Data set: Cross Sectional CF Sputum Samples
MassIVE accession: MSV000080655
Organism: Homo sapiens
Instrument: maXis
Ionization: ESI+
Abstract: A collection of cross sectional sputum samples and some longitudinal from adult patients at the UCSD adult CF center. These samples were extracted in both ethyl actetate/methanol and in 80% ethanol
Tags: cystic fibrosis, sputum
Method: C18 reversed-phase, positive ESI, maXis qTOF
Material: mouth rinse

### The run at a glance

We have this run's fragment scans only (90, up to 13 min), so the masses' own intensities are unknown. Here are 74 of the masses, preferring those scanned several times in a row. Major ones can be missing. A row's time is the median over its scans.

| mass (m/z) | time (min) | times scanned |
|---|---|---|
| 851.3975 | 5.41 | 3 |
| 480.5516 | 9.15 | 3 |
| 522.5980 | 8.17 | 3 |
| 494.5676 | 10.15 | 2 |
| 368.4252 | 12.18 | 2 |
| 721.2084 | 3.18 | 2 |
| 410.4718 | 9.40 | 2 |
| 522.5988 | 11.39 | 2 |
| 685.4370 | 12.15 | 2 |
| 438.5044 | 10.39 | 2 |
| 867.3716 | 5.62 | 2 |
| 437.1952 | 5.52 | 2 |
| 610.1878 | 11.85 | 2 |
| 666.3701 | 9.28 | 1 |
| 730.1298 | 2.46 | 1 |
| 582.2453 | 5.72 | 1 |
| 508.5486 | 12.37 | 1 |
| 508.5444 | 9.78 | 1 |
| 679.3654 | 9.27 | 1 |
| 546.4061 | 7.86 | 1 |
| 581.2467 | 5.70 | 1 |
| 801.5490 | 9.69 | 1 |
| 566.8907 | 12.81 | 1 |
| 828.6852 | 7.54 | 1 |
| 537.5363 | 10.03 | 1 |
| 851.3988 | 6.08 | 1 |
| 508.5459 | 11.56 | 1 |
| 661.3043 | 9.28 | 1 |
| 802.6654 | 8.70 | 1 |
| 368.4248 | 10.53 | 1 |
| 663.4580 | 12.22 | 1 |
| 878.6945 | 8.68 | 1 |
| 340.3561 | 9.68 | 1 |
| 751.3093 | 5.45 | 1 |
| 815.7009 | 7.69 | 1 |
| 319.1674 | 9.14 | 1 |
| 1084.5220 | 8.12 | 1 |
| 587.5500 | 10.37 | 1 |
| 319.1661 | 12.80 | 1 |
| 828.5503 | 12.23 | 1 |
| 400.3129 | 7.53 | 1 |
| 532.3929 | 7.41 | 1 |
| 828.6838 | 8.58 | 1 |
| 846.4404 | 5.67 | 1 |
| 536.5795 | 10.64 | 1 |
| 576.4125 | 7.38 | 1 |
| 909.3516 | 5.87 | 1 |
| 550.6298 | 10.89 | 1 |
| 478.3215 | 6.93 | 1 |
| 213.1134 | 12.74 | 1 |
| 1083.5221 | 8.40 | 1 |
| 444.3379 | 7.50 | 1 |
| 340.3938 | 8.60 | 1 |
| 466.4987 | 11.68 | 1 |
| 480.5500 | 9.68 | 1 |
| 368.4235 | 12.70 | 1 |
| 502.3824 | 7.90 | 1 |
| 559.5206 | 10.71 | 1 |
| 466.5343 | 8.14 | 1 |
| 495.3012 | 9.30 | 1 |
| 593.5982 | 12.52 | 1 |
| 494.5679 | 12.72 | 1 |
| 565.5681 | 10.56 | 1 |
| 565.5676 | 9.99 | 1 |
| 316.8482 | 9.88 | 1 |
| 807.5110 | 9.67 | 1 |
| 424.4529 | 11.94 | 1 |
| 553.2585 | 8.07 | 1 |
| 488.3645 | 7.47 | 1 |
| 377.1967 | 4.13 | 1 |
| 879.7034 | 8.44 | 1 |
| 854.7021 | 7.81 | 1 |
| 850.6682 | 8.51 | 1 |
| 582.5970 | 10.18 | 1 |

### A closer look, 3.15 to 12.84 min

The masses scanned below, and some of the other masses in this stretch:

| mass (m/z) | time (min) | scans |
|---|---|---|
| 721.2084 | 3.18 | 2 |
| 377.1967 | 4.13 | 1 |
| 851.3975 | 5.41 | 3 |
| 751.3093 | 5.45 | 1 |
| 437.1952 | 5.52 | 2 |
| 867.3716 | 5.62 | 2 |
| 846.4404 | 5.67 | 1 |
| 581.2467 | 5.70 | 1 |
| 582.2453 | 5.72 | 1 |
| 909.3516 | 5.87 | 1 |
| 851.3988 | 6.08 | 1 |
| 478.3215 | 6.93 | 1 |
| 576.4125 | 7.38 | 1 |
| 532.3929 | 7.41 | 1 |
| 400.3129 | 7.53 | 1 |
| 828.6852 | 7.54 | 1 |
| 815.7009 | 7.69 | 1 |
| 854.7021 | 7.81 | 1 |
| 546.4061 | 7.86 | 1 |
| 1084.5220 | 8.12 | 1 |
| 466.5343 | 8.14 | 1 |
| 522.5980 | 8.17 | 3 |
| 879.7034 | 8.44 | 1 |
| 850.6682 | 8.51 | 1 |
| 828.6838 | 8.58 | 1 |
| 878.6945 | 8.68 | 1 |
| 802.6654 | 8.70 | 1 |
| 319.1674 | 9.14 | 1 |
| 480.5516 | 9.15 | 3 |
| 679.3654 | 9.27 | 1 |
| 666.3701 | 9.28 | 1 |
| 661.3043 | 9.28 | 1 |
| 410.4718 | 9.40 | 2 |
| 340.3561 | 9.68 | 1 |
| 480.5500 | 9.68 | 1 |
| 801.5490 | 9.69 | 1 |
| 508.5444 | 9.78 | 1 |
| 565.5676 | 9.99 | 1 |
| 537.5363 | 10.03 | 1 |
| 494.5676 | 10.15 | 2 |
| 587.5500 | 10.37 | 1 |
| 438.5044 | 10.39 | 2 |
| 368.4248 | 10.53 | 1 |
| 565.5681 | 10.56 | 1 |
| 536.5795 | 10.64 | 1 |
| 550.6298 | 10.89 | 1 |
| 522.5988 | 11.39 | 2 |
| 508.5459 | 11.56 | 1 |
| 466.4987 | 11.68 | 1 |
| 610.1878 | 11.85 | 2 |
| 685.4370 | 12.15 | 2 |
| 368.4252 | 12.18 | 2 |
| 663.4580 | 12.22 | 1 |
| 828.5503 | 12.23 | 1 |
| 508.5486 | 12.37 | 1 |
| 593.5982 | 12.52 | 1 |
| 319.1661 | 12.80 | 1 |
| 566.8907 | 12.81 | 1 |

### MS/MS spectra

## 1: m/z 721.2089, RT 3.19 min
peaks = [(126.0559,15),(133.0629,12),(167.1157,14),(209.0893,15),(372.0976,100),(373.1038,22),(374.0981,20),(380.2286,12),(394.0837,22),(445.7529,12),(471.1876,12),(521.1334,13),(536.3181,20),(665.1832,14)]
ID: Best ion formula, uncertain: C32H38N6NaO8S2+.
Peaks:
  126.0559: C6H8NO2+
  133.0629: C7H10NaO+
  167.1157: C7H16N2NaO+

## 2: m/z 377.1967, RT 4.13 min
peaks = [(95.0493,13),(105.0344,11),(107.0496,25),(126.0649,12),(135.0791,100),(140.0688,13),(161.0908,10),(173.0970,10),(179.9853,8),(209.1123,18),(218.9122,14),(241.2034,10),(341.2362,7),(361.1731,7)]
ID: Likely Bisphenol A bis(2,3-dihydroxypropyl) ether, CC(C)(c1ccc(OCC(O)CO)cc1)c1ccc(OCC(O)CO)cc1 (C21H28O6, [M+H]+).

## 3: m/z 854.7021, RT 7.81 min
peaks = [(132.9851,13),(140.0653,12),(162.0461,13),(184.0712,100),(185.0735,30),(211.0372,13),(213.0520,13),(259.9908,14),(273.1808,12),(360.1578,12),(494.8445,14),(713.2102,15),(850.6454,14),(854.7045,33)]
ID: Best ion formula, uncertain: C50H97NO7P+. This scan alone may not settle the call.

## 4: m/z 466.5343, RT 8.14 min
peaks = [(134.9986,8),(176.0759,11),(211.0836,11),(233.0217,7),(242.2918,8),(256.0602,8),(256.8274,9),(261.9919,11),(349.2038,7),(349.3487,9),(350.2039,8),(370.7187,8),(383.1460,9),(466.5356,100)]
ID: Best ion formula, uncertain: C32H68N+. This scan alone may not settle the call.

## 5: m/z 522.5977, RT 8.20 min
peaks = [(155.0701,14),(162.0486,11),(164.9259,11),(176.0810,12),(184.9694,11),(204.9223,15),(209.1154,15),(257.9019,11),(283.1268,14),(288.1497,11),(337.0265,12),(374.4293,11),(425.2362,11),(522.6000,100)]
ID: Best ion formula, uncertain: C36H76N+. Much of the strong signal is not assigned to this ion.

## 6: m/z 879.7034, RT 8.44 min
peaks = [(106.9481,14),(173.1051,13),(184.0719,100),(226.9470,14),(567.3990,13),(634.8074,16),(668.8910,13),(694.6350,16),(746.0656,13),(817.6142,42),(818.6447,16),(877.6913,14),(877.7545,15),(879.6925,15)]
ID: Best ion formula, uncertain: C52H97NO7P+. The selected precursor is its M+1 isotope peak.

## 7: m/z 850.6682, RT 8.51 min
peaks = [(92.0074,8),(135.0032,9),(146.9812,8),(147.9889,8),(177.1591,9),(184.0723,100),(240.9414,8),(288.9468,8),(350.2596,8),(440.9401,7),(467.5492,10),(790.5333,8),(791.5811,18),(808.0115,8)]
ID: Probably PC O-42:5, C50H92NO7P, as [M+H]+.
Peaks:
  184.0723: C5H15NO4P+

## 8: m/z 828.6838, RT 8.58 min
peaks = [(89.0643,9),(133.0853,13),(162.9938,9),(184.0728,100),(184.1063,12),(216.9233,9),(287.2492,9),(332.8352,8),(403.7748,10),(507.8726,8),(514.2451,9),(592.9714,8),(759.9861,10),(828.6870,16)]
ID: Lipid: PC O-40:2 (C48H94NO7P, [M+H]+).
Peaks:
  184.0728: C5H15NO4P+
  828.6870: C48H95NO7P+ precursor

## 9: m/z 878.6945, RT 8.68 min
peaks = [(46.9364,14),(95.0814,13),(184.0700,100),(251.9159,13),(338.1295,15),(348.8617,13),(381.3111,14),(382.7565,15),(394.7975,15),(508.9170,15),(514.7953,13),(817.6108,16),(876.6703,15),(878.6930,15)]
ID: Best ion formula, uncertain: C52H97NO7P+. This scan alone may not settle the call. Much of the strong signal is not assigned to this ion.

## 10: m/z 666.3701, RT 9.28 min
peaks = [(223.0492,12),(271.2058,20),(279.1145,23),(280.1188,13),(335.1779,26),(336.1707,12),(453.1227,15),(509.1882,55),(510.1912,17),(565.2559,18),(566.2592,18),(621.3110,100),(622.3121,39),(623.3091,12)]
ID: Neutral losses: C2H7N to 621.3110.

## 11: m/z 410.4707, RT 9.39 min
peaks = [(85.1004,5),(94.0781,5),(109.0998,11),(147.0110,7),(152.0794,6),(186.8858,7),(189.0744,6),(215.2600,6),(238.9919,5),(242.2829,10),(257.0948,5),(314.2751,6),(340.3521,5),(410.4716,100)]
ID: Best ion formula, uncertain: C28H60N+.

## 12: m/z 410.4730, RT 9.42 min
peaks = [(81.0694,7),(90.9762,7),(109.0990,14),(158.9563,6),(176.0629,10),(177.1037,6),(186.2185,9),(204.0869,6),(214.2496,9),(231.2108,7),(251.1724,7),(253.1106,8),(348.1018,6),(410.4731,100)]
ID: By mass alone: 81.0694 C6H9+.

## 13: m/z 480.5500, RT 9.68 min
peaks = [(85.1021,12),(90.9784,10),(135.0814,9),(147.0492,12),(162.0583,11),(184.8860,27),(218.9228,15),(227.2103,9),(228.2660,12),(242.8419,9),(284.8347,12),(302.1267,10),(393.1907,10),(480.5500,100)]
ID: Best ion formula, uncertain: C33H70N+.

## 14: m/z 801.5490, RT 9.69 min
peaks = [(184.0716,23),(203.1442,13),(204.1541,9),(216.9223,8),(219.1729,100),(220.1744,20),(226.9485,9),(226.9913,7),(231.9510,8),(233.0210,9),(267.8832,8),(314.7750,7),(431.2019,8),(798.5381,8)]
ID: Tentatively Irganox 3114, CC(C)(C)c1cc(Cn2c(=O)n(Cc3cc(C(C)(C)C)c(O)c(C(C)(C)C)c3)c(=O)n(Cc3cc(C(C)(C)C)c(O)c(C(C)(C)C)c3)c2=O)cc(C(C)(C)C)c1O or a related isomer (C48H69N3O6, [M+NH4]+). Class: Benzene and substituted derivatives.
Peaks:
  184.0716: C7H10N3O3+
  203.1442: C14H19O+
  431.2019: C31H27O2+
Ranked candidates for C48H69N3O6 [M+NH4]+:
  Irganox 3114, CC(C)(C)c1cc(Cn2c(=O)n(Cc3cc(C(C)(C)C)c(O)c(C(C)(C)C)c3)c(=O)n(Cc3cc(C(C)(C)C)c(O)c(C(C)(C)C)c3)c2=O)cc(C(C)(C)C)c1O (43%)
  CC(C)(C)c1cc(Cn2c(=O)n(Cc3cc(C(C)(C)C)c(O)c(C(C)(C)C)c3)c(=O)n(Cc3ccc(C(C)(C)C)c(O)c3C(C)(C)C)c2=O)cc(C(C)(C)C)c1O (5%)
  not listed (52%)

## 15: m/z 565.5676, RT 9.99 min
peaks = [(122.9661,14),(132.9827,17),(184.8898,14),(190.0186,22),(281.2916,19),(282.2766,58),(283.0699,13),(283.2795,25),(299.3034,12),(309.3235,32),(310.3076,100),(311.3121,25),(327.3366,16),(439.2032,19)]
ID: Best ion formula, uncertain: C36H73N2O2+. The call may need more than this one scan. Much of the strong signal is not assigned to this ion.

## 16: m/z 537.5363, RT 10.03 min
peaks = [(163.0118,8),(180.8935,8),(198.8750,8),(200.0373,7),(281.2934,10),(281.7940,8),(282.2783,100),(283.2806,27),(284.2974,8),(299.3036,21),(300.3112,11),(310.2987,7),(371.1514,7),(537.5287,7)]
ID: Best ion formula, uncertain: C34H69N2O2+.
Peaks:
  281.2934: C18H37N2+
  282.2783: C18H36NO+
  299.3036: C18H39N2O+
Ranked candidates for C34H68N2O2 [M+H]+:
  N-[2-(hexadecanoylamino)ethyl]hexadecanamide, CCCCCCCCCCCCCCCC(=O)NCCNC(=O)CCCCCCCCCCCCCCC (31%)
  not listed (69%)

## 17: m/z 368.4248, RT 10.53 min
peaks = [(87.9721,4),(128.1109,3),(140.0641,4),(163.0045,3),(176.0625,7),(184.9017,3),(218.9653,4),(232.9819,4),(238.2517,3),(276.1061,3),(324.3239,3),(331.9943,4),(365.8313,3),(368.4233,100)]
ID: Best ion formula, uncertain: C25H54N+.

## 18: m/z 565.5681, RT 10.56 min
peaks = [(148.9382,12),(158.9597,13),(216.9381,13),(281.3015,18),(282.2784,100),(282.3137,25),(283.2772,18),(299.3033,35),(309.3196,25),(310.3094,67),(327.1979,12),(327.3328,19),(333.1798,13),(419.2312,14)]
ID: Best ion formula, uncertain: C36H73N2O2+.

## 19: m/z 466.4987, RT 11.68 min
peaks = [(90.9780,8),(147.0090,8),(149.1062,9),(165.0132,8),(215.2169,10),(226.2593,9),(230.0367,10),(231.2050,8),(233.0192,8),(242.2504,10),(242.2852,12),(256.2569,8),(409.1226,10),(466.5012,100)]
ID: Best ion formula, uncertain: C31H64NO+.

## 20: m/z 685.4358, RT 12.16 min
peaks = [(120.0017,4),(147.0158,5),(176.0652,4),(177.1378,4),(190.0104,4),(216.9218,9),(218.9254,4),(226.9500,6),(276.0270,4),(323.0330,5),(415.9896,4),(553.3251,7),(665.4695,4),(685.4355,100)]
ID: Composition C42H63NaO4P+; not identified further. Another ion of the same compound would help confirm this.

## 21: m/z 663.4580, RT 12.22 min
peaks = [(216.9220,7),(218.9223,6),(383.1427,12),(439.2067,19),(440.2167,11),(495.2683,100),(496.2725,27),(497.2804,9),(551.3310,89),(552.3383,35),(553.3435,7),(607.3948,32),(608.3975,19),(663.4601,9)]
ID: Level 3: C42H63O4P | [M+H]+ | Tris(2,4-di-tert-butylphenyl)phosphate or isomer | CC(C)(C)c1ccc(OP(=O)(Oc2ccc(C(C)(C)C)cc2C(C)(C)C)Oc2ccc(C(C)(C)C)cc2C(C)(C)C)c(C(C)(C)C)c1. (Organic acids and derivatives > Organic phosphoric acids and derivatives).
Peaks:
  383.1427: C22H24O4P+
  495.2683: C30H40O4P+
  551.3310: C34H48O4P+
  552.3383: C34H49O4P+•
  607.3948: C38H56O4P+
  608.3975: C38H57O4P+•
  663.4601: C42H64O4P+ precursor

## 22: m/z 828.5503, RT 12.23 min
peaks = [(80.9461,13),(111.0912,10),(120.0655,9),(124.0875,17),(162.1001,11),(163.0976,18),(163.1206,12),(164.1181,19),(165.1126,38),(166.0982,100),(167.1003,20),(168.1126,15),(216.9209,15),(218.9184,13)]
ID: By mass alone: 168.1126 C8H14N3O+, 120.0655 C4H10NO3+, 111.0912 C6H11N2+.

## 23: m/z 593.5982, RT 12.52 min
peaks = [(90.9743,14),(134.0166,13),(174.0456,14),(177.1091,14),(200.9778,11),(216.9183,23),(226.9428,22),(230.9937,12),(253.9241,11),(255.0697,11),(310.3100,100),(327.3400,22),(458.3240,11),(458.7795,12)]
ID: Ion C38H77N2O2+, likely [M+H]+ of C38H76N2O2; structure open. Much of the strong signal is not assigned to this ion.

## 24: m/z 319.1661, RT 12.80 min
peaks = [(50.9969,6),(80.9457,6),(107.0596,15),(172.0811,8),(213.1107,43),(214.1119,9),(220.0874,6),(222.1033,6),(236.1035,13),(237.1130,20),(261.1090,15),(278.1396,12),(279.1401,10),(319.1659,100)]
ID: Best ion formula, uncertain: C18H19N6+. This scan alone may not settle the call.

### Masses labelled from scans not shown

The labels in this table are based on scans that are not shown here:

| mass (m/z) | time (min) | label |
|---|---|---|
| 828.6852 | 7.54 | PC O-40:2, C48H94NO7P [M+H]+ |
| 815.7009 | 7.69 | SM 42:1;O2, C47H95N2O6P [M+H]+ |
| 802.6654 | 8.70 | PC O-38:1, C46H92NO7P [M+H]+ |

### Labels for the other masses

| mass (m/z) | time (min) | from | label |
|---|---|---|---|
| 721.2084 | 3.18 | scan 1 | tentatively C32H38N6NaO8S2+ |
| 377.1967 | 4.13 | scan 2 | likely Bisphenol A bis(2,3-dihydroxypropyl) ether, C21H28O6 [M+H]+, usually a lab contaminant |
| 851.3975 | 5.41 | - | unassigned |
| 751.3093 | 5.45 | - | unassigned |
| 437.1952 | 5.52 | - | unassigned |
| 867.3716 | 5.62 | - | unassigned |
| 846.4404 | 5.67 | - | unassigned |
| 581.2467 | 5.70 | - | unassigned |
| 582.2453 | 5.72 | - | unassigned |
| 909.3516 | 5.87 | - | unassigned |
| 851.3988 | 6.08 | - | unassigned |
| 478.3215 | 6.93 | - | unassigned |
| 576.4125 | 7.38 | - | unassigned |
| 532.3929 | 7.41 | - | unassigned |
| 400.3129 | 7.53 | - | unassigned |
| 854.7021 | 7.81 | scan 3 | tentatively C50H97NO7P+ |
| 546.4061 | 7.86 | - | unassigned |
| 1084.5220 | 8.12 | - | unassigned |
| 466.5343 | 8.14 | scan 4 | tentatively C32H68N+ |
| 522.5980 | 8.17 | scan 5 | tentatively C36H76N+ (the spectrum may be mixed) |
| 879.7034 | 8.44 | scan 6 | perhaps an isotope peak of C52H97NO7P+ |
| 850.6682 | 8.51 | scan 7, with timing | likely PC O-42:5, C50H92NO7P [M+H]+, though it may just be [M+Na]+ of the molecule that gives 828.6838 (PC O-40:2) |
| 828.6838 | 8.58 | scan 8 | PC O-40:2, C48H94NO7P [M+H]+ |
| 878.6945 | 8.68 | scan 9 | tentatively C52H97NO7P+ (the spectrum may be mixed) |
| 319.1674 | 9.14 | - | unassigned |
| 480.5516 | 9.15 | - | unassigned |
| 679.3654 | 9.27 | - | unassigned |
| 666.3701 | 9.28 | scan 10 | unassigned |
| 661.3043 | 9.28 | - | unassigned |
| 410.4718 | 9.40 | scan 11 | tentatively C28H60N+ |
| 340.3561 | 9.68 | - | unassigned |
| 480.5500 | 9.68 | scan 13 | tentatively C33H70N+ |
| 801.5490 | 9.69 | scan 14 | tentatively Irganox 3114 or an isomer, C48H69N3O6 [M+NH4]+, usually a lab contaminant |
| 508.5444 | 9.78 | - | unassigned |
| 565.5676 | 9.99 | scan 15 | tentatively C36H73N2O2+ (the spectrum may be mixed) |
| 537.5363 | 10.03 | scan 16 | tentatively C34H69N2O2+ |
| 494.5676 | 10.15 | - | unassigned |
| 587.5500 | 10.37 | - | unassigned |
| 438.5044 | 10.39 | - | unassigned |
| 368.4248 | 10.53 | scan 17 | tentatively C25H54N+ |
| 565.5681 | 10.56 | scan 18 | tentatively C36H73N2O2+ |
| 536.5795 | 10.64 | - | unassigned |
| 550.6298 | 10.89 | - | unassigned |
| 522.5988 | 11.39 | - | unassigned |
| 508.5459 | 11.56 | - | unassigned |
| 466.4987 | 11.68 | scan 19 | tentatively C31H64NO+ |
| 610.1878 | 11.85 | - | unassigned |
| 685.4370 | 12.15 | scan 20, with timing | probably [M+Na]+ of the molecule that gives 663.4580 (tentatively Tris(2,4-di-tert-butylphenyl)phosphate or an isomer), usually a lab contaminant |
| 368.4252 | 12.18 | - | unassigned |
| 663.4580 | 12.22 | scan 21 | tentatively Tris(2,4-di-tert-butylphenyl)phosphate or an isomer, C42H63O4P [M+H]+, usually a lab contaminant |
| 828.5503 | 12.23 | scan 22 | unassigned |
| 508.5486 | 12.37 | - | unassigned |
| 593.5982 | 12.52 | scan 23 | probably C38H76N2O2 [M+H]+ (the spectrum may be mixed) |
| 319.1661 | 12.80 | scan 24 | tentatively C18H19N6+ |
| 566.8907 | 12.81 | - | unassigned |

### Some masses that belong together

- At 12.22 min, 2 masses probably come from one molecule, tentatively Tris(2,4-di-tert-butylphenyl)phosphate or an isomer (C42H63O4P), usually a lab contaminant: 663.4580 [M+H]+ and 685.4370 [M+Na]+.